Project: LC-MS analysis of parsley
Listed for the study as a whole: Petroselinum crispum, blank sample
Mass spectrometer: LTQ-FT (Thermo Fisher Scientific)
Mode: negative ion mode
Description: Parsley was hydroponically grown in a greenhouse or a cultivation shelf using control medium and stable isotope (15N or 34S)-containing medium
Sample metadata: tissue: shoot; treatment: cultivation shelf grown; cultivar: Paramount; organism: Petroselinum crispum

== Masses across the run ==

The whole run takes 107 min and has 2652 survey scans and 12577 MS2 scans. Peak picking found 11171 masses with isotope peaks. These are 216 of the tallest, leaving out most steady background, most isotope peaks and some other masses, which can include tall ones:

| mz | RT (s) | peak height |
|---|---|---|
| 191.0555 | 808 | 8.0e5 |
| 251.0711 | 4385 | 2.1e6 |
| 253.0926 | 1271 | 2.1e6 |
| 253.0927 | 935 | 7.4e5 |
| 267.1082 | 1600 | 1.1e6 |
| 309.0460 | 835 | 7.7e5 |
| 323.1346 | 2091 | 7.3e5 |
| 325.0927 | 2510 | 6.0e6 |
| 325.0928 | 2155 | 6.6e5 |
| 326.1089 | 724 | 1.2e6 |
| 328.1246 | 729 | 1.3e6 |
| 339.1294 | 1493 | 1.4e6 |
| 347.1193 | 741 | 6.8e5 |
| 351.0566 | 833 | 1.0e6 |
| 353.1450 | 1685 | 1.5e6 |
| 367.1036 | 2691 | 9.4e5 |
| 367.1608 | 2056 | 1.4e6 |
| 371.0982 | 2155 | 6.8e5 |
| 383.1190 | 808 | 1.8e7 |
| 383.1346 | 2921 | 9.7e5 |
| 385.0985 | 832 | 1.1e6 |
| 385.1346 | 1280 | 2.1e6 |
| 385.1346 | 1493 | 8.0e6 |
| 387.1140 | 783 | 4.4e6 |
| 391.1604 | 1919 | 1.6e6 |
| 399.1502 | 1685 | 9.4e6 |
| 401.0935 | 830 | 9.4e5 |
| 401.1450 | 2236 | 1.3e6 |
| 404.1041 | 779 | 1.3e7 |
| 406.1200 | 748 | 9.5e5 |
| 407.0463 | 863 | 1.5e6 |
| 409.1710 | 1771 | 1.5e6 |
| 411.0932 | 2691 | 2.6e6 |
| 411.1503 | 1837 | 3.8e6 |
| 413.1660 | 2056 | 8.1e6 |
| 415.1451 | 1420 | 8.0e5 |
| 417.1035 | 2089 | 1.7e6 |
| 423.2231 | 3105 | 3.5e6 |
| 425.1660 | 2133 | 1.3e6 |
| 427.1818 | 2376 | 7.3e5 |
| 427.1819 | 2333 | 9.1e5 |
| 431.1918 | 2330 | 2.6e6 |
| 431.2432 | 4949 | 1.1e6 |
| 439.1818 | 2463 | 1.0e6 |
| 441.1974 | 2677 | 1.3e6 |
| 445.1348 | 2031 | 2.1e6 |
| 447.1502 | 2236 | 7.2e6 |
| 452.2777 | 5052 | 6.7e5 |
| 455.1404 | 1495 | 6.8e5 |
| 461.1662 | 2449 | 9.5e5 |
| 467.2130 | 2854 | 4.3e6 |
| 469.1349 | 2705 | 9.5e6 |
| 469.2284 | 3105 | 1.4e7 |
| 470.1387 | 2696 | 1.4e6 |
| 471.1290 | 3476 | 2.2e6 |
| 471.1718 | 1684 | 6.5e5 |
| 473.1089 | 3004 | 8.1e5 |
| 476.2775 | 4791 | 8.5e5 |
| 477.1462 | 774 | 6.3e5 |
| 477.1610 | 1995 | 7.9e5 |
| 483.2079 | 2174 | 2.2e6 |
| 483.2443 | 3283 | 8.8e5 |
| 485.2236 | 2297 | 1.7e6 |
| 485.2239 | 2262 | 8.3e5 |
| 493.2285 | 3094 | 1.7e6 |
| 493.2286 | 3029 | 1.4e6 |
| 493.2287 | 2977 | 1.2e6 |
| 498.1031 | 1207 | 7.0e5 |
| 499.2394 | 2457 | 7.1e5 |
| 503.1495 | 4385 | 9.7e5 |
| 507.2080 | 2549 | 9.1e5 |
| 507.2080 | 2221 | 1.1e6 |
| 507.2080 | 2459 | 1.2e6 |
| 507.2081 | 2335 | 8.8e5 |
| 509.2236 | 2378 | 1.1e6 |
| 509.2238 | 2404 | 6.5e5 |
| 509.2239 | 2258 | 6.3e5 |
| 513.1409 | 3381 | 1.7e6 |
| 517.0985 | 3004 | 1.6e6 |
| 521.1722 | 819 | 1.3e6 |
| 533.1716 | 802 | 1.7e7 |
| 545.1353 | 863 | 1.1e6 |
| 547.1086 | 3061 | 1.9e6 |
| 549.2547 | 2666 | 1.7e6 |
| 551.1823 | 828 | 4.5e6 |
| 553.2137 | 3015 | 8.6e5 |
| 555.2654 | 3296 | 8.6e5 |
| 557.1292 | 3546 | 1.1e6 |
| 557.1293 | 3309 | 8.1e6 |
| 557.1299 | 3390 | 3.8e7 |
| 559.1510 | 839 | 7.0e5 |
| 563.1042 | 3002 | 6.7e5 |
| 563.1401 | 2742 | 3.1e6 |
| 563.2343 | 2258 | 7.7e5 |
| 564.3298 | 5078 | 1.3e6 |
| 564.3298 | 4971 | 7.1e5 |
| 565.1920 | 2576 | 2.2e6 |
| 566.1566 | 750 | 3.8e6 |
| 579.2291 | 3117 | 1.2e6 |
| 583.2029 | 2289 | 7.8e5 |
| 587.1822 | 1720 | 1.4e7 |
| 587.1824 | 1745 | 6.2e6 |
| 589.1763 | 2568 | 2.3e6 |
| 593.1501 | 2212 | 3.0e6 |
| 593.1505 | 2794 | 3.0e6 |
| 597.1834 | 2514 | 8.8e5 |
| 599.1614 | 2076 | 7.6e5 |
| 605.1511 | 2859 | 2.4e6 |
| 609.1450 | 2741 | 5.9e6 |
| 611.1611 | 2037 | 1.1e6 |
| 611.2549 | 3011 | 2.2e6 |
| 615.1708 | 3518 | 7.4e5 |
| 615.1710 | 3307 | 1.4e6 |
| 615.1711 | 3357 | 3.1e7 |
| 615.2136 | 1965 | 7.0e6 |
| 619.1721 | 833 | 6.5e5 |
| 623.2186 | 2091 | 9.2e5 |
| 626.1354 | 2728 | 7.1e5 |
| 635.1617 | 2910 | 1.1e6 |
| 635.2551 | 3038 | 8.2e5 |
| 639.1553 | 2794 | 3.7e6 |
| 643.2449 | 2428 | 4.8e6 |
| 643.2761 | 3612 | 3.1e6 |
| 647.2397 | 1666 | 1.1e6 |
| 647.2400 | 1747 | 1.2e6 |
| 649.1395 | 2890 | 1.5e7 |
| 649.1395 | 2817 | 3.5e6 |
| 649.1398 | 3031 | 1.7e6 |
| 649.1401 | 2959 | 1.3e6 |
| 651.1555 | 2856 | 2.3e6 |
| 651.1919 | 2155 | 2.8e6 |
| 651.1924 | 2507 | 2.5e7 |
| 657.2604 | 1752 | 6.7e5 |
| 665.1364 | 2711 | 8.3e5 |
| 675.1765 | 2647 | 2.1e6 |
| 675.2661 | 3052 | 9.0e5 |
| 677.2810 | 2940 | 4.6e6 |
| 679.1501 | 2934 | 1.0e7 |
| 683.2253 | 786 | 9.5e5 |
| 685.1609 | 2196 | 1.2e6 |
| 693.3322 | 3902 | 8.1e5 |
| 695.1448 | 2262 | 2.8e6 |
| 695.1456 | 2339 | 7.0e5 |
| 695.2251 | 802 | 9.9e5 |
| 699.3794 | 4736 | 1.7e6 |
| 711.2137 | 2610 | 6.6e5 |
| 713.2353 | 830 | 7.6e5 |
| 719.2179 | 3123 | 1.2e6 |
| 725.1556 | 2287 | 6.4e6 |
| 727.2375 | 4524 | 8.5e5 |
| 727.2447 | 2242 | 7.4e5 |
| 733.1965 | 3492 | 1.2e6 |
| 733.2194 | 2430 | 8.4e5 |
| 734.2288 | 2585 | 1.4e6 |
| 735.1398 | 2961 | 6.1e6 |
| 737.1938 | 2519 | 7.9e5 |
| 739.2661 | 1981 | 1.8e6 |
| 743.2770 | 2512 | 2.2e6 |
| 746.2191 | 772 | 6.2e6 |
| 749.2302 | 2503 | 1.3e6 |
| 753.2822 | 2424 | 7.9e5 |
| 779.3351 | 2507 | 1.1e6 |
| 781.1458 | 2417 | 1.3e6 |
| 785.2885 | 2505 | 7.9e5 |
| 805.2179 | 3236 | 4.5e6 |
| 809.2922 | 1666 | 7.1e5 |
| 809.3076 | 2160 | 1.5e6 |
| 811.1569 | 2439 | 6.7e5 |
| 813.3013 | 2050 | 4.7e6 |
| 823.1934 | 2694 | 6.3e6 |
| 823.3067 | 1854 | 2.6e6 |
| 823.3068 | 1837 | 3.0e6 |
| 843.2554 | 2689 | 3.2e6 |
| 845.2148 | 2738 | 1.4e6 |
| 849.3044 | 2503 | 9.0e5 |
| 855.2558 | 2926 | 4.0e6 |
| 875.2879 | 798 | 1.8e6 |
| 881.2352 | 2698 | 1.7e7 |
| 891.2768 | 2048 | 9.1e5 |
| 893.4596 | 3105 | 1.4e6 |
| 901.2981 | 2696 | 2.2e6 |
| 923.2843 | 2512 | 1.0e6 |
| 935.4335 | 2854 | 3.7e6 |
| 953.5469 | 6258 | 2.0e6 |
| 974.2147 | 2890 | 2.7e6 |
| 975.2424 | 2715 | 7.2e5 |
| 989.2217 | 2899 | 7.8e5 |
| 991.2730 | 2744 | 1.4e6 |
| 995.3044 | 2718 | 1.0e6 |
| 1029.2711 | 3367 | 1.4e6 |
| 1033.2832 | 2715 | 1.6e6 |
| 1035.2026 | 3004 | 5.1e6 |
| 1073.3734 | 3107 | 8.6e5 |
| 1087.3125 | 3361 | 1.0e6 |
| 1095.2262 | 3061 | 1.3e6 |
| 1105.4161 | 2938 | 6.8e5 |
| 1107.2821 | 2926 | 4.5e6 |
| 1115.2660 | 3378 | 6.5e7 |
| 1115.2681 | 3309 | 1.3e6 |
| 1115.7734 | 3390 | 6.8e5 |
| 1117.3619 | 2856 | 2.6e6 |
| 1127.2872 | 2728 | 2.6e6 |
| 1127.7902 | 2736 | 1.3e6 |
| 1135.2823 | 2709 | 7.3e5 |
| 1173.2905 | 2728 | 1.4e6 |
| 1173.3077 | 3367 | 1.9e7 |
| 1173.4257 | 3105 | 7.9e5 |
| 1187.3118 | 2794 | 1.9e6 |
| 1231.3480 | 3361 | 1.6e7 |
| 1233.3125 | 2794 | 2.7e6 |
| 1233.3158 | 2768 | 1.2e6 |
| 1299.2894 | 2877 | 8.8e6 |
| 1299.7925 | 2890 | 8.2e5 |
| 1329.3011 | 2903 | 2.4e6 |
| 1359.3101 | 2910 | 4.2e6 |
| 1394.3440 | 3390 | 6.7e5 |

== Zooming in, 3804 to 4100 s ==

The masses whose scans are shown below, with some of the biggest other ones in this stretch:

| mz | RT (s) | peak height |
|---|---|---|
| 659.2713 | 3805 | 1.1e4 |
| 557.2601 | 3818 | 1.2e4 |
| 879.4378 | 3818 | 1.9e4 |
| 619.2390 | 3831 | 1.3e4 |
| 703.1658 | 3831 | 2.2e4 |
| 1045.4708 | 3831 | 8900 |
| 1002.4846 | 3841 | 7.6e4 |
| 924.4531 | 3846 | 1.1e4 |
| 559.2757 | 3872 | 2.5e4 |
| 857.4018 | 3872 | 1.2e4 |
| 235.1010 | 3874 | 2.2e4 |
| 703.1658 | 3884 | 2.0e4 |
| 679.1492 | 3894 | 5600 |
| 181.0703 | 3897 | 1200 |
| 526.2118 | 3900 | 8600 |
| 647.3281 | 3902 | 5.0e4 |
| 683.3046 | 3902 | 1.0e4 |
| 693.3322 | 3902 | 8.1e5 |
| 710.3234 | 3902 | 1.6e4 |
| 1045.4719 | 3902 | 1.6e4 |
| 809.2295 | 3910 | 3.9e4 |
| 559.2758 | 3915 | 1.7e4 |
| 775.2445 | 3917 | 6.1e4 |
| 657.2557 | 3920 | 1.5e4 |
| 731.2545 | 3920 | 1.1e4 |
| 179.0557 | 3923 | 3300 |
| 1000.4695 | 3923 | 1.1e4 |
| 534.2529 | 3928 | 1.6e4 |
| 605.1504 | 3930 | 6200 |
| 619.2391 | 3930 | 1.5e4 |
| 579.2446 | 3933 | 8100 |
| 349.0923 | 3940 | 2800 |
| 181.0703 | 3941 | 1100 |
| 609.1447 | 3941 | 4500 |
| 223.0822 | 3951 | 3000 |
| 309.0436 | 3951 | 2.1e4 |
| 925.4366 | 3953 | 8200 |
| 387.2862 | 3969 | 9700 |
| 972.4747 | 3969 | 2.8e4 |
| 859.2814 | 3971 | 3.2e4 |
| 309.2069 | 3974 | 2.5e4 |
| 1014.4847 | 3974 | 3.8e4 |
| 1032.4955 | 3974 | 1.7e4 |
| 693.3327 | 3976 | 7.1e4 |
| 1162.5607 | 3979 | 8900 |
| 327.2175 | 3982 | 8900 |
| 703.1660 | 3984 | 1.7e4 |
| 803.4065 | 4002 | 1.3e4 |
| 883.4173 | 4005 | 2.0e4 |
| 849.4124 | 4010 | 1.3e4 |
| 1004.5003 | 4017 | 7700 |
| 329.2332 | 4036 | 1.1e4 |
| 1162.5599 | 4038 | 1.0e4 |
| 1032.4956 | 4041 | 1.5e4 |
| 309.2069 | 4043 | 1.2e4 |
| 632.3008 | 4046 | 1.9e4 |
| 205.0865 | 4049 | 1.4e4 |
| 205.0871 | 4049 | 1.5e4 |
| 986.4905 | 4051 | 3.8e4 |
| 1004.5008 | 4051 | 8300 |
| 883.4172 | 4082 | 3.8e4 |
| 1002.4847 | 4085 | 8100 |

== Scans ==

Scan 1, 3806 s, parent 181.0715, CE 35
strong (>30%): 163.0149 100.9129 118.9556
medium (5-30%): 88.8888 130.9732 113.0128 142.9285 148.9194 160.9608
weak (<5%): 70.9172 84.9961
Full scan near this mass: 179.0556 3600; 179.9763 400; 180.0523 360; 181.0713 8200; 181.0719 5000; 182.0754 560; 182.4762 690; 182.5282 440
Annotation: Best ion formula, uncertain: C6H13O6-. Much of the strong signal is not assigned to this ion.

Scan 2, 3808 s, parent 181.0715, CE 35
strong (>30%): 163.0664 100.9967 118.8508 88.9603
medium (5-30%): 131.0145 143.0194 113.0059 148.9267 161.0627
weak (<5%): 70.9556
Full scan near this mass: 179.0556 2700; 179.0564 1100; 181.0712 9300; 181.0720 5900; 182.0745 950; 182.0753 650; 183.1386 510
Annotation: Ion C6H13O6-, likely [M-H]- of C6H14O6; structure open. Much of the strong signal is not assigned to this ion.

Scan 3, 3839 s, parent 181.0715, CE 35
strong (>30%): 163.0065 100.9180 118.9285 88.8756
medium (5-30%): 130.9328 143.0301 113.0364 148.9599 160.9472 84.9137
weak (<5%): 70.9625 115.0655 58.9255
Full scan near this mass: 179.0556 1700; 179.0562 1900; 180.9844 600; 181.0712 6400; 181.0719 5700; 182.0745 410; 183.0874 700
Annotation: Best ion formula, uncertain: C6H13O6-. Much of the strong signal is not assigned to this ion.

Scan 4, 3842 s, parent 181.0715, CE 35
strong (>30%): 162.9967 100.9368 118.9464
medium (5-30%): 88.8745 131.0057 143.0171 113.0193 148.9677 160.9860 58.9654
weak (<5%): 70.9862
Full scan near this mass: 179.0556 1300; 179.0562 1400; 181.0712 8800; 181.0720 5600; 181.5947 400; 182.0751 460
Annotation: Best ion formula, uncertain: C6H13O6-. Much of the strong signal is not assigned to this ion.

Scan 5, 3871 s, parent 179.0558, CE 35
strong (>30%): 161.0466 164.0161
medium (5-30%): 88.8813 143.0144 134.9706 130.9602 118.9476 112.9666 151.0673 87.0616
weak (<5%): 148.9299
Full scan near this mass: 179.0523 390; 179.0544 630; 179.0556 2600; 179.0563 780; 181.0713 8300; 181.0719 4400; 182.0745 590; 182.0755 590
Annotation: Ion C6H11O6-, likely [M-H]- of C6H12O6; structure open. Much of the strong signal is not assigned to this ion.

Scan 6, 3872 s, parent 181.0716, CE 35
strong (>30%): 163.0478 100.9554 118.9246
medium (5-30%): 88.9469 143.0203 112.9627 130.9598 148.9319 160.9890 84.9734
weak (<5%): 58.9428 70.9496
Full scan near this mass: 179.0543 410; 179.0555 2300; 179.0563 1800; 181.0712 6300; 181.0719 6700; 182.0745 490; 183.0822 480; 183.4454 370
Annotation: Best ion formula, uncertain: C6H13O6-. Much of the strong signal is not assigned to this ion. The spectrum may be mixed.

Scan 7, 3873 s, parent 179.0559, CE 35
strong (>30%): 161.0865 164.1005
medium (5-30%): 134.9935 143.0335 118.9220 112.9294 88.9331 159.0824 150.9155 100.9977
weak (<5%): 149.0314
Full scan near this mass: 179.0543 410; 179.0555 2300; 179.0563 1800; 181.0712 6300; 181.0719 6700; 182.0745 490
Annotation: Best ion formula, uncertain: C6H11O6-. Much of the strong signal is not assigned to this ion.

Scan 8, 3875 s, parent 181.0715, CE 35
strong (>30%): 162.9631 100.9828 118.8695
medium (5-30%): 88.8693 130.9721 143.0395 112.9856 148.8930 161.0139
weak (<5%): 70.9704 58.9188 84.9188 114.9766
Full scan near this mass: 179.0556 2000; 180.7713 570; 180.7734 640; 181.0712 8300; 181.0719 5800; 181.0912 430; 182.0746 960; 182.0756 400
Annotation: Best ion formula, uncertain: C6H13O6-. A better scan would help confirm this. Much of the strong signal is not assigned to this ion. The spectrum may be mixed.

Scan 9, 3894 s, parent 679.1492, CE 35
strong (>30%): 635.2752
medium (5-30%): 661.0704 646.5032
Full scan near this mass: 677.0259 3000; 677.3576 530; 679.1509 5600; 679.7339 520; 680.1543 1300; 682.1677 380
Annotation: Best ion formula, uncertain: C30H31O18-. A better scan would help confirm this. Much of the strong signal is not assigned to this ion.

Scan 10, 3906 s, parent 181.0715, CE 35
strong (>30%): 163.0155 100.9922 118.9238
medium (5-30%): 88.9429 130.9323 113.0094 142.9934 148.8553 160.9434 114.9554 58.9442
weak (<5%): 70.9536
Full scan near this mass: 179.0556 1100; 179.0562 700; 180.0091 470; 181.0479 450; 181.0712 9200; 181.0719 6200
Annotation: Best ion formula, uncertain: C6H13O6-. Much of the strong signal is not assigned to this ion.

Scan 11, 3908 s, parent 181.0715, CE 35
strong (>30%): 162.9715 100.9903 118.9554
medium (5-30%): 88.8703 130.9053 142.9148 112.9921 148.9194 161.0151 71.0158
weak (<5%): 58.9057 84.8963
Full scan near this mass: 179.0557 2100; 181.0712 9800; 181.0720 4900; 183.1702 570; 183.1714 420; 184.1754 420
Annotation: Best ion formula, uncertain: C6H13O6-. Much of the strong signal is not assigned to this ion.

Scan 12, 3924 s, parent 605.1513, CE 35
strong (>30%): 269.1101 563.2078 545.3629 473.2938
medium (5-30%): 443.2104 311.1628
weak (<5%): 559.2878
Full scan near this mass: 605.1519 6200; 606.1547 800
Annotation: Best ion formula, uncertain: C28H29O15-. A better scan would help confirm this. Much of the strong signal is not assigned to this ion.

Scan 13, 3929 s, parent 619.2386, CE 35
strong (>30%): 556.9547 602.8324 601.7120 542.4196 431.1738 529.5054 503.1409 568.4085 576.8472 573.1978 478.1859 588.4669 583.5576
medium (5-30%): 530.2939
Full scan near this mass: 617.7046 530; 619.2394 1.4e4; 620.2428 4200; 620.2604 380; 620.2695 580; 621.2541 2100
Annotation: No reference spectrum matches. No confident formula. Neutral losses: C2H6O to 573.1978.

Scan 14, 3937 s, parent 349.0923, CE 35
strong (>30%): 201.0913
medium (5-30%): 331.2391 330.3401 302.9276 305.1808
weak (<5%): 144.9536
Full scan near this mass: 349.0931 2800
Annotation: Best ion formula, uncertain: C17H17O8-.
Assigned peaks: 201.0913 = C13H13O2-

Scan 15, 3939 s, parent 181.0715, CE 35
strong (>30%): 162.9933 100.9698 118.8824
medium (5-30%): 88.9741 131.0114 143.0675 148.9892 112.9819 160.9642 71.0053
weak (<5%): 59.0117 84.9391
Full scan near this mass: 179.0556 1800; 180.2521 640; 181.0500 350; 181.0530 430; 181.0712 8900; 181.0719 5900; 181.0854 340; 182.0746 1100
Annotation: The ion is C6H13O6-. A better scan would help confirm this. Much of the strong signal is not assigned to this ion.

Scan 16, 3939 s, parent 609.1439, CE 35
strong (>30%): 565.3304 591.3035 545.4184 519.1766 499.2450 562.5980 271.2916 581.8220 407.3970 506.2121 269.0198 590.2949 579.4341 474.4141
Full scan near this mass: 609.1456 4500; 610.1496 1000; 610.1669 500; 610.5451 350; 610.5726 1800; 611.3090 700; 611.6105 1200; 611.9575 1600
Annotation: The ion is C27H29O16-. A better scan would help confirm this. Much of the strong signal is not assigned to this ion.

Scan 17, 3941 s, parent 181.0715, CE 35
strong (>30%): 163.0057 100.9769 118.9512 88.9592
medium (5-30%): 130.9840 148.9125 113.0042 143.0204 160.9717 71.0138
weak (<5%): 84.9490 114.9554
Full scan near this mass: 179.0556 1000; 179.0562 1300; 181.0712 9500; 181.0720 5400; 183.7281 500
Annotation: Best ion formula, uncertain: C6H13O6-. Much of the strong signal is not assigned to this ion.

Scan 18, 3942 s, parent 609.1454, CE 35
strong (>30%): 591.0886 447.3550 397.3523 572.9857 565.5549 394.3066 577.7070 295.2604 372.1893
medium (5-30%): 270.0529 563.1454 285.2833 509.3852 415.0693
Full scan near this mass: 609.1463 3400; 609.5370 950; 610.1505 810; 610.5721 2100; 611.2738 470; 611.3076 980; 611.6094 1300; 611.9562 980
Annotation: The ion is C27H29O16-. Much of the strong signal is not assigned to this ion.

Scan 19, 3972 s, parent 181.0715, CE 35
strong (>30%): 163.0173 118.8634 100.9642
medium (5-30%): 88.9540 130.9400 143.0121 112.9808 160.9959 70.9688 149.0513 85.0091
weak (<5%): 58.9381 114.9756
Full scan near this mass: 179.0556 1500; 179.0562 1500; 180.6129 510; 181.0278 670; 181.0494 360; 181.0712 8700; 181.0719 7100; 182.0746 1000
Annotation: Best ion formula, uncertain: C6H13O6-. A better scan would help confirm this. Much of the strong signal is not assigned to this ion. The spectrum may be mixed.

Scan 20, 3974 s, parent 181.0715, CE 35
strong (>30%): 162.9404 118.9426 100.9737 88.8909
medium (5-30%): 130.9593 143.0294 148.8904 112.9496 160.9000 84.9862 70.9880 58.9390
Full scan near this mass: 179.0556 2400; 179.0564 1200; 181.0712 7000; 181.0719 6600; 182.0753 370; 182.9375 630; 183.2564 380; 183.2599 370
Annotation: Best ion formula, uncertain: C6H13O6-. Much of the strong signal is not assigned to this ion. The spectrum may be mixed.

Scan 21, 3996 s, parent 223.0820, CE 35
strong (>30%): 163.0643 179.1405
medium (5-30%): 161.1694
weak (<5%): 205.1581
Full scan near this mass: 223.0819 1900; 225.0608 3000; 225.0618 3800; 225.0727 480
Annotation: Best ion formula, uncertain: C8H15O7-. Much of the strong signal is not assigned to this ion.

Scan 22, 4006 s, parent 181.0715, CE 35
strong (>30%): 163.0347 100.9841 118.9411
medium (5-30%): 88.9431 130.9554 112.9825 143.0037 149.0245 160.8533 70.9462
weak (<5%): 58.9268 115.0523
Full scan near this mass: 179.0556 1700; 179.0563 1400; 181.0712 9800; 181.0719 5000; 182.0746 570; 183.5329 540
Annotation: Best ion formula, uncertain: C6H13O6-. Much of the strong signal is not assigned to this ion.

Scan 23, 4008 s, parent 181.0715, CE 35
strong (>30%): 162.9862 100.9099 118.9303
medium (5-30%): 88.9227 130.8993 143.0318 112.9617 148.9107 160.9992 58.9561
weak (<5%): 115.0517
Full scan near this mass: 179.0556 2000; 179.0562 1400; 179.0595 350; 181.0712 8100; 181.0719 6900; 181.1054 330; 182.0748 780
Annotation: Best ion formula, uncertain: C6H13O6-. A better scan would help confirm this. Much of the strong signal is not assigned to this ion.

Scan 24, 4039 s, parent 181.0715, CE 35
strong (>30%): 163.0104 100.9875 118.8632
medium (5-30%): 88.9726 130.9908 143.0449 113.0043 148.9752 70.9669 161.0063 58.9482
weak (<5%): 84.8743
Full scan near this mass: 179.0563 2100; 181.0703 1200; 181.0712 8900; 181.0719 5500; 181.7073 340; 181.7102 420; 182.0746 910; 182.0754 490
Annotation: Best ion formula, uncertain: C6H13O6-. A better scan would help confirm this. Much of the strong signal is not assigned to this ion.

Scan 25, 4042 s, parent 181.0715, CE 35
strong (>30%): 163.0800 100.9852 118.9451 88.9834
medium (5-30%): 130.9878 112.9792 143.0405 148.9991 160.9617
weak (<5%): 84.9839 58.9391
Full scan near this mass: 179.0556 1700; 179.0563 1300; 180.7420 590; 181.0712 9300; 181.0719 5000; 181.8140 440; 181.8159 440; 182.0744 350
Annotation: Best ion formula, uncertain: C6H13O6-. Much of the strong signal is not assigned to this ion.

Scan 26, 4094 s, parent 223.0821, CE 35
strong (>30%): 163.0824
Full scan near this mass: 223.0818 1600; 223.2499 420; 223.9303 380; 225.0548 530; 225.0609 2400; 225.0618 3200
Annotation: Best ion formula, uncertain: C8H15O7-. A better scan would help confirm this.

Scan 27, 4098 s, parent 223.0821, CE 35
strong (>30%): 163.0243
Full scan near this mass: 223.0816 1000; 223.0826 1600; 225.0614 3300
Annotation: Best ion formula, uncertain: C8H15O7-.
Assigned peaks: 163.0243 = C5H7O6- (loss of C3H8O)

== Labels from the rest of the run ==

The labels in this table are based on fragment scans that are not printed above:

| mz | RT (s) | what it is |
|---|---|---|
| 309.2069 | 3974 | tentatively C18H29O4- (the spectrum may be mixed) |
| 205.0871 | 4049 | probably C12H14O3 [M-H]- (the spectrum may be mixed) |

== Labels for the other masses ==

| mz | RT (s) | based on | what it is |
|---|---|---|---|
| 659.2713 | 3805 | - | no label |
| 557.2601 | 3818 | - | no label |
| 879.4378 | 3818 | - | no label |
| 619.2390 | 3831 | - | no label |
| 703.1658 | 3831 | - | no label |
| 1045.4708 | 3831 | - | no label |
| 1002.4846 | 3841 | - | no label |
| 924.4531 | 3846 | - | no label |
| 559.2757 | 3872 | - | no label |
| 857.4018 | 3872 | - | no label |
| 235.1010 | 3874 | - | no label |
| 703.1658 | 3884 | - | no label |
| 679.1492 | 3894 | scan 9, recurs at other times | tentatively C30H31O18- (the spectrum may be mixed) (perhaps background, or a peak's tail) |
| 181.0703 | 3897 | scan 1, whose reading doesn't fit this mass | no label |
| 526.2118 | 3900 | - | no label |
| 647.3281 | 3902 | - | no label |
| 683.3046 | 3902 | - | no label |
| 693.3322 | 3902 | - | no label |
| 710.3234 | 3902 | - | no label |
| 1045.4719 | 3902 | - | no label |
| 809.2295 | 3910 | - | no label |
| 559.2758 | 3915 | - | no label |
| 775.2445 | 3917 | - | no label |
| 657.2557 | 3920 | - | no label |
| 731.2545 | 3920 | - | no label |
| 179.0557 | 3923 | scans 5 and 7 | probably C6H12O6 [M-H]- (the spectrum may be mixed) |
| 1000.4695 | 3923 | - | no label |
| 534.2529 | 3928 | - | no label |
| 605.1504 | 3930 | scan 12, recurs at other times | tentatively C28H29O15- (the spectrum may be mixed) (perhaps background, or a peak's tail) |
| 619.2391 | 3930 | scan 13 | no label |
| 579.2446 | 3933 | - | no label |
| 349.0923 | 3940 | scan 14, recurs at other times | tentatively C17H17O8- (perhaps background, or a peak's tail) |
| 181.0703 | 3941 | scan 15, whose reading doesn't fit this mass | no label |
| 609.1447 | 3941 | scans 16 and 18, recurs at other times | probably C27H29O16- (the spectrum may be mixed) (perhaps background, or a peak's tail) |
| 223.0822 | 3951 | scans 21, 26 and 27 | tentatively C8H15O7- (the spectrum may be mixed) |
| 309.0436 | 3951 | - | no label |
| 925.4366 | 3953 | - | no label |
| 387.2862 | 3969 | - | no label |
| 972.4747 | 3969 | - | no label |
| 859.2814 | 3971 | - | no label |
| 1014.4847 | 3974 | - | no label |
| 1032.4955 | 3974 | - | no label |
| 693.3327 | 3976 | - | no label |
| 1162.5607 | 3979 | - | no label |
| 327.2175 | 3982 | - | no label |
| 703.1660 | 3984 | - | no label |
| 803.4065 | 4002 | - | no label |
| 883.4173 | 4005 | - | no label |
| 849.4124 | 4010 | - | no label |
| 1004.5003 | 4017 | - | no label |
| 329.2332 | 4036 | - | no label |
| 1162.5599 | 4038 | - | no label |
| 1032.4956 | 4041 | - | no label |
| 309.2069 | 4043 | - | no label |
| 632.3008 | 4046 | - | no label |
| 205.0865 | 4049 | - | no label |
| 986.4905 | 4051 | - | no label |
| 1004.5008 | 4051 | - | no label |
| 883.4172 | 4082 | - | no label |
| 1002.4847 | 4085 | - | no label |